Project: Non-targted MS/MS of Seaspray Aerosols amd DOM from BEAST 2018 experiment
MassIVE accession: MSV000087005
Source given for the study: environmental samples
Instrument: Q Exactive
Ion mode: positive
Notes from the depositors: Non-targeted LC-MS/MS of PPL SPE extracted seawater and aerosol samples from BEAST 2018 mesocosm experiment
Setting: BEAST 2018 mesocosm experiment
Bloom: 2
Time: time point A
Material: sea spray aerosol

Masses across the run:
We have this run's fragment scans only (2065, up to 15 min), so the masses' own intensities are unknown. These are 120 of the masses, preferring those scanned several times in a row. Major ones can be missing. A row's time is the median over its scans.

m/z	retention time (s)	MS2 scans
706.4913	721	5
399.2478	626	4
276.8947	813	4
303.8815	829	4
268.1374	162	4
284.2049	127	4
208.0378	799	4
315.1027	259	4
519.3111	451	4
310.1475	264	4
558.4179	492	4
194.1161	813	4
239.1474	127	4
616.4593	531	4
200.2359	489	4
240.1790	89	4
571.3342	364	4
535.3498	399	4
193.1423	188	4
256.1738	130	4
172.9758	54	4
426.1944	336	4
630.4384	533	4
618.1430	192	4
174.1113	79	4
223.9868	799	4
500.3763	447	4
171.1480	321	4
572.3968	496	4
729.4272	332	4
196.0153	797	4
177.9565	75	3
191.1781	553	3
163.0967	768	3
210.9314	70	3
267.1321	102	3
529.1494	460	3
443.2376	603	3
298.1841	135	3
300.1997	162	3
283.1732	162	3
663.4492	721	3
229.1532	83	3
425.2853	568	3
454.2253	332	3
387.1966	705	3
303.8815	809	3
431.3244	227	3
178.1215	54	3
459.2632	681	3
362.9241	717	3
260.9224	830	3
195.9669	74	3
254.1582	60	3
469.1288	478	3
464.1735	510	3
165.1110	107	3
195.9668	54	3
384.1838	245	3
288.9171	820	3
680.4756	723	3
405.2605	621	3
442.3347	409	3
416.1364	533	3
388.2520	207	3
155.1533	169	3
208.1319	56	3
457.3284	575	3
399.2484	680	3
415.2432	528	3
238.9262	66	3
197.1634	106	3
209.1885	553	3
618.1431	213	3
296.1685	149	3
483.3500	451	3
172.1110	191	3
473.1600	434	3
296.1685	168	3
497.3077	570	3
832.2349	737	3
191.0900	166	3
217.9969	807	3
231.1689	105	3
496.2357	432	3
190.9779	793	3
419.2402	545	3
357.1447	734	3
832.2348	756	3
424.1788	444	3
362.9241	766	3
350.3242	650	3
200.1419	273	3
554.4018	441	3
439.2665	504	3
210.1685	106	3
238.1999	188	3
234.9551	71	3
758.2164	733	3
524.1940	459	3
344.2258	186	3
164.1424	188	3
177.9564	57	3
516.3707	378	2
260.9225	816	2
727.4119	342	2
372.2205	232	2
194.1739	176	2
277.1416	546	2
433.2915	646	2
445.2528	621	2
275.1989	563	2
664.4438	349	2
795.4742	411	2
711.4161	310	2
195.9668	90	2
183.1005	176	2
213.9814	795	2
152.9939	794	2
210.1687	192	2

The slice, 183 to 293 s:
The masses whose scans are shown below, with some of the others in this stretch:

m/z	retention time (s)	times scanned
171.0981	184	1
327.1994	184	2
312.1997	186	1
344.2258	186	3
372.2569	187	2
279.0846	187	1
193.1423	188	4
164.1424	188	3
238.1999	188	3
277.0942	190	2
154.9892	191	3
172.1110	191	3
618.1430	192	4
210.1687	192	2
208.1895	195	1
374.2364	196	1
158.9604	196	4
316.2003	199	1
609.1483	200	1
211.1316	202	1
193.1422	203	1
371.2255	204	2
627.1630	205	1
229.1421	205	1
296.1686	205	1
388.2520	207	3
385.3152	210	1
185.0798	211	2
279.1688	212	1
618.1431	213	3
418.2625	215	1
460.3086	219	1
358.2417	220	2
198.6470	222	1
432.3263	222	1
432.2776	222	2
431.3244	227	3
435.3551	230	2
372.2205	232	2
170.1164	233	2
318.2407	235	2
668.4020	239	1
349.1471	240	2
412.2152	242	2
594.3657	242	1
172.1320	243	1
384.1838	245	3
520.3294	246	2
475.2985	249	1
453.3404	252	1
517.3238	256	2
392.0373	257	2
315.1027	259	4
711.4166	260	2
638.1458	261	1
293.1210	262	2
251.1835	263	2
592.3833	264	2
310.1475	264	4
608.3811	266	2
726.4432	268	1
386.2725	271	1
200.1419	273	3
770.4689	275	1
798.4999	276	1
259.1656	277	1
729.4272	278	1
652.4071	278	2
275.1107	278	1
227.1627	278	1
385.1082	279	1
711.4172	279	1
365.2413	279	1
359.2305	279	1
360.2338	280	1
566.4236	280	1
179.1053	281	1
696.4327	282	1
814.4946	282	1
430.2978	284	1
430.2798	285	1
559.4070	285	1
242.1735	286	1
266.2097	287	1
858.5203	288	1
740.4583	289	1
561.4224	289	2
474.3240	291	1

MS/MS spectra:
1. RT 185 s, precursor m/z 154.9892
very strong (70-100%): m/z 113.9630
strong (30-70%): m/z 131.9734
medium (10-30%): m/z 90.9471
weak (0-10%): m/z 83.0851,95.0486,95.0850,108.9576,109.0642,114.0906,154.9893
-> Likely iron adduct ion: FeC4H7N2O+. (p = 0.92)

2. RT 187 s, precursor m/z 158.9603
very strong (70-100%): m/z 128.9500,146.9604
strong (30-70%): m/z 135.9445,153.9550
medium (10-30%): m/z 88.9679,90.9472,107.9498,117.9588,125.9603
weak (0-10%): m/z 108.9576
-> Reads as inorganic or metal-containing ion. (p = 0.80)

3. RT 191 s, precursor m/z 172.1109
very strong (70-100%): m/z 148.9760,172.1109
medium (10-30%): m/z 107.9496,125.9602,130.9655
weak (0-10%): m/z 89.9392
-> Reads as inorganic or metal-containing ion. (p = 0.80)

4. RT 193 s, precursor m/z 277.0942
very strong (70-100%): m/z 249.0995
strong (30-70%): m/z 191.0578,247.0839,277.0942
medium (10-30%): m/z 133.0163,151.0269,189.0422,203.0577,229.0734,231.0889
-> Likely calcium adduct ion: CaC10H21O6+. (p = 0.95)

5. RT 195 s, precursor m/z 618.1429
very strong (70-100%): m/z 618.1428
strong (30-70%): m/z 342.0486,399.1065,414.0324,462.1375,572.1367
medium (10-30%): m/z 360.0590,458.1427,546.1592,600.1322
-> Neutral losses: H2O to 600.1322, CH2O2 to 572.1367. Tentative formulas, best first: C20H34N3O15P2+, score 0.10.

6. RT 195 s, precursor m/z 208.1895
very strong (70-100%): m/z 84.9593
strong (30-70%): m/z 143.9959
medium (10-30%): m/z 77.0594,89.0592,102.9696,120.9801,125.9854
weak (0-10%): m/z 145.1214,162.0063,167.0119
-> Best ion formula, uncertain: C10H26NO3+. This spectrum alone may not be enough to confirm it. Much of the strong signal is not assigned to this ion.

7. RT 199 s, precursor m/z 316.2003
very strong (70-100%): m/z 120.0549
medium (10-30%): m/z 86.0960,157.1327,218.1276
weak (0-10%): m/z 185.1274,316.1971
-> Tentative formulas, best first: C18H26N3O2+, score 0.76. The first would be C18H25N3O2 as [M+H]+. If C18H26N3O2+: assigned product ions: 218.1276 C12H16N3O+, 185.1274 C9H17N2O2+, 157.1327 C8H17N2O+, 120.0549 C6H6N3+, 86.0960 C5H12N+.

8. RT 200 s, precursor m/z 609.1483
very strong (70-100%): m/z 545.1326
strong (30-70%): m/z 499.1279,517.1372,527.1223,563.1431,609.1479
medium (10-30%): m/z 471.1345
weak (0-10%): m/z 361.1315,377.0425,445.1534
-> Neutral losses: CH2O2 to 563.1431, CH2O2 + H2O to 545.1326. Tentative formulas, best first: C21H29N4O17+, score 0.19.

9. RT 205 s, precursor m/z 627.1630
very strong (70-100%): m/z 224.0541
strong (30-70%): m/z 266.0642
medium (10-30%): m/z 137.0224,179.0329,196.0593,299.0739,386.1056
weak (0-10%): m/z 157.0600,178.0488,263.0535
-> Ion C26H31N2O16+, likely [M+H]+ of C26H30N2O16; structure open. (p = 0.99). Class: Peptidomimetics.
Assigned peaks:
- 137.0224 C7H5O3+
- 157.0600 C6H9N2O3+
- 178.0488 C9H8NO3+
- 179.0329 C9H7O4+
- 196.0593 C9H10NO4+
- 224.0541 C10H10NO5+
- 263.0535 C13H11O6+
- 266.0642 C12H12NO6+
- 299.0739 C13H15O8+
- 386.1056 C16H20NO10+
Ranked candidates for C26H30N2O16 [M+H]+:
- O=C(NC(COC(=O)C(CO)NC(=O)c1cccc(O)c1O)C(=O)O)c1cc(C2OC(CO)C(O)C(O)C2O)cc(O)c1O (0.20)
- O=C(NC(COC(=O)C(CO)NC(=O)c1cc(C2OC(CO)C(O)C(O)C2O)cc(O)c1O)C(=O)O)c1cccc(O)c1O (0.12)
- none of these (0.68)

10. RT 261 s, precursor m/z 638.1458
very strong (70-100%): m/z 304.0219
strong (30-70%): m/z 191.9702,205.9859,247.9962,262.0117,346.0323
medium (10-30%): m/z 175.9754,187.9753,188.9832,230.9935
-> No confident match or formula.

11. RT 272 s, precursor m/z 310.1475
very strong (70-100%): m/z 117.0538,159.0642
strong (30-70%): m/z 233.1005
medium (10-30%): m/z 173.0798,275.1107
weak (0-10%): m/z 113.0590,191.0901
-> Ion C12H24NO8+, likely [M+NH4]+ of C12H20O8; structure open. (p = 0.99). Class: Glycerolipids.
Assigned peaks:
- 113.0590 C6H9O2+
- 117.0538 C5H9O3+
- 159.0642 C7H11O4+
- 173.0798 C8H13O4+
- 191.0901 C8H15O5+
- 233.1005 C10H17O6+
- 275.1107 C12H19O7+
Ranked candidates for C12H20O8 [M+NH4]+:
- [3-(2,3-diacetyloxypropoxy)-2-hydroxypropyl] acetate, CC(=O)OCC(O)COCC(COC(C)=O)OC(C)=O (0.23)
- CC(=O)OCC(COCC(CO)OC(C)=O)OC(C)=O (0.21)
- none of these (0.56)

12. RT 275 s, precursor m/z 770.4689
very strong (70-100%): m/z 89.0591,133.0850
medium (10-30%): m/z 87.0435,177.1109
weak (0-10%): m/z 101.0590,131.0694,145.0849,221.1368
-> Best ion formula, uncertain: C33H72NO18+. (p = 0.62).
Assigned peaks:
- 87.0435 C4H7O2+
- 89.0591 C4H9O2+
- 101.0590 C5H9O2+
- 131.0694 C6H11O3+
- 133.0850 C6H13O3+
- 145.0849 C7H13O3+
- 177.1109 C8H17O4+
- 221.1368 C10H21O5+

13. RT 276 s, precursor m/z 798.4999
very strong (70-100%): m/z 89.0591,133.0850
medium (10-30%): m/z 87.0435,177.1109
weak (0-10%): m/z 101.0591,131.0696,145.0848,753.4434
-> Best ion formula, uncertain: C35H76NO18+. (p = 0.65).
Assigned peaks:
- 87.0435 C4H7O2+
- 89.0591 C4H9O2+
- 101.0591 C5H9O2+
- 131.0696 C6H11O3+
- 133.0850 C6H13O3+
- 145.0848 C7H13O3+
- 177.1109 C8H17O4+
- 753.4434 C33H69O18+
Ranked candidates for C35H72O18 [M+NH4]+:
- COCCOCCOCCOCCOCCOCCOCCOCCOCCOCCOCCOCCOCCOCCOCCOCCOCCO (0.17)
- OCCOCCOCCOCCOCCOCCOCCOCCOCCCOCCOCCOCCOCCOCCOCCOCCOCCO (in silico) (0.04)
- none of these (0.79)

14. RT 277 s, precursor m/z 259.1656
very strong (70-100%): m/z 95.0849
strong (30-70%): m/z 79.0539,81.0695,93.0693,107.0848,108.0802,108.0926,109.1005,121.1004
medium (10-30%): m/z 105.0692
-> Best ion formula, uncertain: C15H24NaO2+. Another ion of the same compound would help confirm this. (p = 0.50).
Assigned peaks:
- 79.0539 C6H7+
- 81.0695 C6H9+
- 93.0693 C7H9+
- 95.0849 C7H11+
- 105.0692 C8H9+
- 107.0848 C8H11+
- 109.1005 C8H13+
- 121.1004 C9H13+

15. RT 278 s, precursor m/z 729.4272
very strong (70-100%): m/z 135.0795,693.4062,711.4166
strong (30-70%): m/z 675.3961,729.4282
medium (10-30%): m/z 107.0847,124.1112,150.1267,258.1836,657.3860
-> Ion C40H61N2O10+, likely [M+H]+ of C40H60N2O10; structure open. (p = 0.84).
Assigned peaks:
- 107.0847 C8H11+
- 124.1112 C8H14N+
- 135.0795 C9H11O+
- 150.1267 C10H16N+
- 258.1836 C17H24NO+
- 657.3860 C40H53N2O6+
- 675.3961 C40H55N2O7+
- 693.4062 C40H57N2O8+
- 711.4166 C40H59N2O9+
- 729.4282 C40H61N2O10+ (precursor)

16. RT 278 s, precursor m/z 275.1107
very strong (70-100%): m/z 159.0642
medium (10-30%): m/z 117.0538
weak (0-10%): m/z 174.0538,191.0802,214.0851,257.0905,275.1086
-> Best ion formula, uncertain: C12H19O7+. (p = 0.70).
Assigned peaks:
- 117.0538 C5H9O3+
- 159.0642 C7H11O4+
- 275.1086 C12H19O7+ (precursor)
Ranked candidates for C12H18O7 [M+H]+:
- 2,3-diacetyloxypropyl 4-oxopentanoate, CC(=O)CCC(=O)OCC(COC(C)=O)OC(C)=O (0.17)
- CC(=O)CCC(=O)OC(COC(C)=O)COC(C)=O (in silico) (0.09)
- none of these (0.74)

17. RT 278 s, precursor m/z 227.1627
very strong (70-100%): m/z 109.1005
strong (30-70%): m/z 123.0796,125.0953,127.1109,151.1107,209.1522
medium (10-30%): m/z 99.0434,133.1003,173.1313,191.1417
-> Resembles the [M+H]+ spectrum of 7-methylidene-10-oxo-4-propan-2-ylundec-5-enoic acid (C=C(C=CC(CCC(=O)O)C(C)C)CCC(C)=O, m/z 253.1798); the precursor differs by -C2H2. 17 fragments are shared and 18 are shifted. Likely C13H22O3, observed as [M+H]+. The formula is firmer than the structure.
Assigned peaks:
- 99.0434 C5H7O2+
- 109.1005 C8H13+
- 123.0796 C8H11O+
- 127.1109 C8H15O+
- 133.1003 C10H13+
- 151.1107 C10H15O+
- 173.1313 C13H17+
- 191.1417 C13H19O+
- 209.1522 C13H21O2+

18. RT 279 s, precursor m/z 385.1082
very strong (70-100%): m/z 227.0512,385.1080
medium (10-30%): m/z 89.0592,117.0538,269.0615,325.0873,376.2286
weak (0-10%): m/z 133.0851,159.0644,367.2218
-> Ion C15H22NaO10+, likely [M+Na]+ of C15H22O10; structure open. (p = 0.99).
Assigned peaks:
- 89.0592 C4H9O2+
- 117.0538 C5H9O3+
- 133.0851 C6H13O3+
- 159.0644 C7H11O4+
- 227.0512 C8H12NaO6+
- 269.0615 C10H14NaO7+
- 325.0873 C13H18NaO8+
- 385.1080 C15H22NaO10+ (precursor)

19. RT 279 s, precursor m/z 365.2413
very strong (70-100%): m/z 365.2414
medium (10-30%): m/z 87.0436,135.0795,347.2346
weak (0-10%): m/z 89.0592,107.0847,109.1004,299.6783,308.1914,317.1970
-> Best ion formula, uncertain: C20H33N2O4+. (p = 0.60).
Assigned peaks:
- 87.0436 C4H7O2+
- 107.0847 C8H11+
- 109.1004 C8H13+
- 135.0795 C9H11O+
- 317.1970 C19H27NO3+•
- 365.2414 C20H33N2O4+ (precursor)

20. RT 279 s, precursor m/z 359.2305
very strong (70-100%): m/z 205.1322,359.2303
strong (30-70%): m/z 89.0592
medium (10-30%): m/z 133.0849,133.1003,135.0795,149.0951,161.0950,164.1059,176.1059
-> Best ion formula, uncertain: C21H31N2O3+. (p = 0.68).
Assigned peaks:
- 133.1003 C10H13+
- 135.0795 C9H11O+
- 149.0951 C10H13O+
- 161.0950 C11H13O+
- 164.1059 C10H14NO+
- 176.1059 C11H14NO+
- 205.1322 C12H17N2O+
- 359.2303 C21H31N2O3+ (precursor)

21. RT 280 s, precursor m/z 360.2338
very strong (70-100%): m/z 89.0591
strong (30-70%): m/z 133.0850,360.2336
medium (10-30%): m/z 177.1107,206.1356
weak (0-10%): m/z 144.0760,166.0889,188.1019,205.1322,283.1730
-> Best ion formula, uncertain: C21H31N2O3+. The selected precursor is its M+1 isotope peak. (p = 0.75)

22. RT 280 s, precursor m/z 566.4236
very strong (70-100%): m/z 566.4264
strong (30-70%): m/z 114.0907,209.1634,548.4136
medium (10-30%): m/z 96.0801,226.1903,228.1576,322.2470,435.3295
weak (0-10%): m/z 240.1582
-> Tentatively O=C1CCCCCNC(=O)CCCCCNC(=O)CCCCCNC(=O)CCCCCNC(=O)CCCCCN1 (C30H55N5O5, [M+H]+). (p = 0.57).
Assigned peaks:
- 96.0801 C6H10N+
- 114.0907 C6H12NO+
- 209.1634 C12H21N2O+
- 226.1903 C12H24N3O+
- 228.1576 C12H22NO3+
- 240.1582 C13H22NO3+
- 322.2470 C18H32N3O2+
- 435.3295 C24H43N4O3+
- 548.4136 C30H54N5O4+
- 566.4264 C30H56N5O5+ (precursor)
Ranked candidates for C30H55N5O5 [M+H]+:
- O=C1CCCCCNC(=O)CCCCCNC(=O)CCCCCNC(=O)CCCCCNC(=O)CCCCCN1 (0.57)
- none of these (0.43)

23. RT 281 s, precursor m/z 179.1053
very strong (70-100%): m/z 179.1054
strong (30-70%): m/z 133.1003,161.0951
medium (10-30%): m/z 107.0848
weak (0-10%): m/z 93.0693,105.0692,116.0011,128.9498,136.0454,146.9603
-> Ion C11H15O2+, likely [M+H]+ of C11H14O2; structure open. (p = 0.75).
Assigned peaks:
- 93.0693 C7H9+
- 105.0692 C8H9+
- 107.0848 C8H11+
- 133.1003 C10H13+
- 161.0951 C11H13O+
- 179.1054 C11H15O2+ (precursor)
Ranked candidates:
- Loliolide, CC1(C)CC(O)CC2(C)OC(=O)C=C12 as [M+H-H2O]+ (0.19)
- 4a,7-dimethyl-6,8a-dihydro-5H-chromen-2-one, CC1=CC2OC(=O)C=CC2(C)CC1 as [M+H]+ (0.04)
- none of these (0.77)

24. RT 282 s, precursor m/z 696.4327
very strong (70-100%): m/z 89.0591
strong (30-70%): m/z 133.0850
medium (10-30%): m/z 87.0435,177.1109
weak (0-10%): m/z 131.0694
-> Likely HO-PEG15-OH, OCCOCCOCCOCCOCCOCCOCCOCCOCCOCCOCCOCCOCCOCCOCCO (C30H62O16, [M+NH4]+). (p = 0.89). Class: Organooxygen compounds.
Assigned peaks:
- 87.0435 C4H7O2+
- 89.0591 C4H9O2+ (*CCOCCO)
- 131.0694 C6H11O3+
- 133.0850 C6H13O3+ (*CCOCCOCCO)
- 177.1109 C8H17O4+ (*CCOCCOCCOCCO)
Ranked candidates for C30H62O16 [M+NH4]+:
- HO-PEG15-OH, OCCOCCOCCOCCOCCOCCOCCOCCOCCOCCOCCOCCOCCOCCOCCO (0.89)
- none of these (0.11)

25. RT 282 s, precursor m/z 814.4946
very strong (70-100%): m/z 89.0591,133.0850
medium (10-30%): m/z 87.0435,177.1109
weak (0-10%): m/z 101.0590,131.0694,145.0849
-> Ion C35H76NO19+, likely [M+NH4]+ of C35H72O19; structure open. (p = 0.90).
Assigned peaks:
- 87.0435 C4H7O2+
- 89.0591 C4H9O2+
- 101.0590 C5H9O2+
- 131.0694 C6H11O3+
- 133.0850 C6H13O3+
- 145.0849 C7H13O3+
- 177.1109 C8H17O4+
Ranked candidates for C35H72O19 [M+NH4]+:
- OCCOCCOCCOCCOCCOCCOCCOCCOCCOCCOCCOCCOCCOCCOCCOCCOCC(O)CO (in silico) (0.08)
- OCCOCCOCCOCCOCC(COCCOCCOCCO)(COCCOCCOCCOCCO)COCCOCCOCCOCCO (0.05)
- none of these (0.87)

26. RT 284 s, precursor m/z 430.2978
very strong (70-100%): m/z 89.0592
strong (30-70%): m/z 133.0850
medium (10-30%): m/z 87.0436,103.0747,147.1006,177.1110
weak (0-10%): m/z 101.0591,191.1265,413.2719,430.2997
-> Ion C19H44NO9+, likely [M+NH4]+ of C19H40O9; structure open. (p = 0.98). Class: Organooxygen compounds.
Assigned peaks:
- 87.0436 C4H7O2+
- 89.0592 C4H9O2+
- 101.0591 C5H9O2+
- 103.0747 C5H11O2+
- 133.0850 C6H13O3+
- 147.1006 C7H15O3+
- 177.1110 C8H17O4+
- 191.1265 C9H19O4+
- 413.2719 C19H41O9+
- 430.2997 C19H44NO9+ (precursor)

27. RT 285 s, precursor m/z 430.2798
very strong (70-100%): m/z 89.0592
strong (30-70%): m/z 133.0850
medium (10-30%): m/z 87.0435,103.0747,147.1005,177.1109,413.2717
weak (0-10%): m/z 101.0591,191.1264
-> Small ions: 147.1005 C7H15O3+, 133.0850 C6H13O3+, 103.0747 C5H11O2+, 101.0591 C5H9O2+, 89.0592 C4H9O2+, 87.0435 C4H7O2+. Commonly read as 133.0850 (polyethylene glycol unit), 89.0592 (polyethylene glycol unit), though other structures fit.

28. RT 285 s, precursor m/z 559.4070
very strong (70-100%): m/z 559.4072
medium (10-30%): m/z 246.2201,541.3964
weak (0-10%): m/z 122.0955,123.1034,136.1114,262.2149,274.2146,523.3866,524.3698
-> Composition C33H55N2O5+; not identified further. (p = 0.99).
Assigned peaks:
- 122.0955 C8H12N+
- 136.1114 C9H14N+
- 246.2201 C17H28N+
- 262.2149 C17H28NO+
- 274.2146 C18H28NO+
- 523.3866 C33H51N2O3+
- 524.3698 C33H50NO4+
- 541.3964 C33H53N2O4+
- 559.4072 C33H55N2O5+ (precursor)

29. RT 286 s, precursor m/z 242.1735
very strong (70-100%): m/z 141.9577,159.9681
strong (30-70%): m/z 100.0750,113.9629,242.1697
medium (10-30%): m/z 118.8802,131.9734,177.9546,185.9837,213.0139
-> Best ion formula, uncertain: C13H24NO3+. A better scan would help confirm this. Much of the strong signal is not assigned to this ion.

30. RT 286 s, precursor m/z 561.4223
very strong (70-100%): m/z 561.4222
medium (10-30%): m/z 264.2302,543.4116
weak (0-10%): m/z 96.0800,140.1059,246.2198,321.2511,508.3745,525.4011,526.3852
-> Composition C33H57N2O5+; not identified further. (p = 1.00).
Assigned peaks:
- 96.0800 C6H10N+
- 140.1059 C8H14NO+
- 246.2198 C17H28N+
- 264.2302 C17H30NO+
- 321.2511 C19H33N2O2+
- 508.3745 C33H50NO3+
- 525.4011 C33H53N2O3+
- 526.3852 C33H52NO4+
- 543.4116 C33H55N2O4+
- 561.4222 C33H57N2O5+ (precursor)

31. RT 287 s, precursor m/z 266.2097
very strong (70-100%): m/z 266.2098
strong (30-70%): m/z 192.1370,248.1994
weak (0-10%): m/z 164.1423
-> Ion C16H28NO2+, likely [M+H]+ of C16H27NO2; structure open. (p = 0.96).
Assigned peaks:
- 164.1423 C11H18N+
- 192.1370 C12H18NO+
- 248.1994 C16H26NO+
- 266.2098 C16H28NO2+ (precursor)

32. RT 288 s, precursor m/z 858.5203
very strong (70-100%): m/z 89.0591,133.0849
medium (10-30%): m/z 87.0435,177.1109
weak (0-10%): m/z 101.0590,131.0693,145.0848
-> Best ion formula, uncertain: C37H80NO20+. (p = 0.69).
Assigned peaks:
- 87.0435 C4H7O2+
- 89.0591 C4H9O2+
- 101.0590 C5H9O2+
- 131.0693 C6H11O3+
- 133.0849 C6H13O3+
- 145.0848 C7H13O3+
- 177.1109 C8H17O4+

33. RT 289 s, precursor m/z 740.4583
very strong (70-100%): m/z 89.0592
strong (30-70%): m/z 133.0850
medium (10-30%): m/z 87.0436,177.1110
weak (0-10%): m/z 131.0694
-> Likely HO-PEG16-OH, OCCOCCOCCOCCOCCOCCOCCOCCOCCOCCOCCOCCOCCOCCOCCOCCO (C32H66O17, [M+NH4]+). (p = 0.84). Class: Organooxygen compounds.
Assigned peaks:
- 87.0436 C4H7O2+
- 89.0592 C4H9O2+ (*CCOCCO)
- 131.0694 C6H11O3+
- 133.0850 C6H13O3+ (*CCOCCOCCO)
- 177.1110 C8H17O4+ (*CCOCCOCCOCCO)
Ranked candidates for C32H66O17 [M+NH4]+:
- HO-PEG16-OH, OCCOCCOCCOCCOCCOCCOCCOCCOCCOCCOCCOCCOCCOCCOCCOCCO (0.84)
- none of these (0.16)

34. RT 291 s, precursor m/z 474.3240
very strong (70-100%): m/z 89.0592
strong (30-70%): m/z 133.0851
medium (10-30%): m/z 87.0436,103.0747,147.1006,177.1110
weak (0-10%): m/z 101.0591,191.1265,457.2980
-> Level 3: related to the [M+NH4]+ ion of undecaethylene glycol, OCCOCCOCCOCCOCCOCCOCCOCCOCCOCCOCCO, with -CH2O2 (-46.0055 Da). (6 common, 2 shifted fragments) Formula C21H44O10, [M+NH4]+. The scaffold is a hypothesis.
Assigned peaks:
- 87.0436 C4H7O2+
- 89.0592 C4H9O2+
- 133.0851 C6H13O3+
- 177.1110 C8H17O4+
- 457.2980 C21H45O10+

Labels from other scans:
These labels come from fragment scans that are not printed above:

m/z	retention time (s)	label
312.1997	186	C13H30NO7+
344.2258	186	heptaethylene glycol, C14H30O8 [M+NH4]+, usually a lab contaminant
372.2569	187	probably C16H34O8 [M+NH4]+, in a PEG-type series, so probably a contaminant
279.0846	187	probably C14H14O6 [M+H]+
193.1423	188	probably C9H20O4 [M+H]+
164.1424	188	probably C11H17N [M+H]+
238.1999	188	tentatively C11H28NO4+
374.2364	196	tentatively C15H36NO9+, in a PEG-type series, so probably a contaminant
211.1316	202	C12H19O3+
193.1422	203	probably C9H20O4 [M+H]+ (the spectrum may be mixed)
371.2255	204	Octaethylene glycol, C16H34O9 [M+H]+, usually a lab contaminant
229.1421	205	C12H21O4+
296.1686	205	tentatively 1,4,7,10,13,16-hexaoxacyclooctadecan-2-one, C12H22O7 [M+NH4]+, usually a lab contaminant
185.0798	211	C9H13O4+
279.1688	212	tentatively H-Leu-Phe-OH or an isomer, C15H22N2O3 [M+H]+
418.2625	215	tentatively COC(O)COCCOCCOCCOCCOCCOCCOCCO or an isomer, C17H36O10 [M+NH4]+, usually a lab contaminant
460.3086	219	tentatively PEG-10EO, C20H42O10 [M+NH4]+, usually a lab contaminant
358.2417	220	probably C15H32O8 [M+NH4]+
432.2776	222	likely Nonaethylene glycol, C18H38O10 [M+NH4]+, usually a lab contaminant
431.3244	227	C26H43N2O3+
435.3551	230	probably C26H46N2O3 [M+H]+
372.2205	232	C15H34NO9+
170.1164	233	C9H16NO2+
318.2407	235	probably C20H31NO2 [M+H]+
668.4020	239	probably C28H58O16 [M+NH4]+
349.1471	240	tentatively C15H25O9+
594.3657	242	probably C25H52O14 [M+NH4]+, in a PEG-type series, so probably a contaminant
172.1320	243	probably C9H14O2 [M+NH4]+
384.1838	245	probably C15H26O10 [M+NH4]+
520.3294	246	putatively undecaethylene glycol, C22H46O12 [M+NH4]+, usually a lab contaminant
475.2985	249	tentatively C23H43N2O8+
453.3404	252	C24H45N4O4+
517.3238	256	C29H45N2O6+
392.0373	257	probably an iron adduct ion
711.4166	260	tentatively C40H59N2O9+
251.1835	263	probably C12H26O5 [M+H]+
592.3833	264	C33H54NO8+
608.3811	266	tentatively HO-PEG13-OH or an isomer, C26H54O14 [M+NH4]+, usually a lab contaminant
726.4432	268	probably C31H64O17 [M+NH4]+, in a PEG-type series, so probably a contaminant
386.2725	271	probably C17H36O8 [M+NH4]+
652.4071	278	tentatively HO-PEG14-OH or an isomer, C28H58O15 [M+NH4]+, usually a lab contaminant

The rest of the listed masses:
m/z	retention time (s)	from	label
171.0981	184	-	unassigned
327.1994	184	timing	probably [M+H]+ of the molecule that gives 344.2258 (heptaethylene glycol), usually a lab contaminant
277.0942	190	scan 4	probably a calcium adduct ion
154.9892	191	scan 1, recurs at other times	probably an iron adduct ion (perhaps background, or a peak's tail)
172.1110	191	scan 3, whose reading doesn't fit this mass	unassigned
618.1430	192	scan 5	unassigned
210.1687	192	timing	probably [M+NH4]+ of the molecule that gives 193.1423 (C9H20O4)
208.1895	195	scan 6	tentatively C10H26NO3+ (the spectrum may be mixed)
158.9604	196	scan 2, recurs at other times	probably an inorganic or metal-containing ion (perhaps background, or a peak's tail)
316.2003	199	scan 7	unassigned
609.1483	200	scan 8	unassigned
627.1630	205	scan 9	probably C26H30N2O16 [M+H]+
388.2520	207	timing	probably [M+NH4]+ of the molecule that gives 371.2255 (Octaethylene glycol), usually a lab contaminant
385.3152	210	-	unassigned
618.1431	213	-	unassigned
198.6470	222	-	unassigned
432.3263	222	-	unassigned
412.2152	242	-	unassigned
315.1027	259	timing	probably [M+Na]+ of the molecule that gives 310.1475 (C12H20O8)
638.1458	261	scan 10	unassigned
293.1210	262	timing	probably [M+H]+ of the molecule that gives 310.1475 (C12H20O8)
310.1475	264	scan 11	probably C12H20O8 [M+NH4]+
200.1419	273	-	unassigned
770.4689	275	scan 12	tentatively C33H72NO18+, in a PEG-type series, so probably a contaminant
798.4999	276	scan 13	tentatively C35H76NO18+
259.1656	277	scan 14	tentatively C15H24NaO2+
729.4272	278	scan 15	probably C40H60N2O10 [M+H]+
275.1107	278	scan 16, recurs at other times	tentatively C12H19O7+ (perhaps background, or a peak's tail)
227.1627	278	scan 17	probably C13H22O3 [M+H]+
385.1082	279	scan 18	probably C15H22O10 [M+Na]+
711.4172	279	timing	probably [M+H-H2O]+ of the molecule that gives 729.4272 (C40H60N2O10)
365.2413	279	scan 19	tentatively C20H33N2O4+
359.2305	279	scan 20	tentatively C21H31N2O3+
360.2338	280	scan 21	perhaps an isotope peak of C21H31N2O3+
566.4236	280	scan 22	tentatively O=C1CCCCCNC(=O)CCCCCNC(=O)CCCCCNC(=O)CCCCCNC(=O)CCCCCN1, C30H55N5O5 [M+H]+, usually a lab contaminant
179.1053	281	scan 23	probably C11H14O2 [M+H]+
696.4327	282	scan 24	likely HO-PEG15-OH, C30H62O16 [M+NH4]+, usually a lab contaminant
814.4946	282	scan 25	probably C35H72O19 [M+NH4]+, in a PEG-type series, so probably a contaminant
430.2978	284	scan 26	probably C19H40O9 [M+NH4]+
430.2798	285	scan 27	unassigned
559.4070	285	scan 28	C33H55N2O5+
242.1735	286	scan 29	tentatively C13H24NO3+ (the spectrum may be mixed)
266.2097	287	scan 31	probably C16H27NO2 [M+H]+
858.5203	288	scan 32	tentatively C37H80NO20+, in a PEG-type series, so probably a contaminant
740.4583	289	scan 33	likely HO-PEG16-OH, C32H66O17 [M+NH4]+, usually a lab contaminant
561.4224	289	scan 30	C33H57N2O5+
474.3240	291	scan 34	probably C21H44O10 [M+NH4]+

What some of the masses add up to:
- At 186 s, 2 masses probably come from one molecule, heptaethylene glycol (C14H30O8), usually a lab contaminant: 344.2258 [M+NH4]+ and 327.1994 [M+H]+.
- At 188 s, 2 masses probably come from one molecule, C9H20O4: 193.1423 [M+H]+ and 210.1687 [M+NH4]+.
- At 204 s, 2 masses probably come from one molecule, Octaethylene glycol (C16H34O9), usually a lab contaminant: 371.2255 [M+H]+ and 388.2520 [M+NH4]+.
- At 264 s, 3 masses probably come from one molecule, C12H20O8: 310.1475 [M+NH4]+, 293.1210 [M+H]+ and 315.1027 [M+Na]+.
- At 278 s, 2 masses probably come from one molecule, C40H60N2O10: 729.4272 [M+H]+ and 711.4172 [M+H-H2O]+.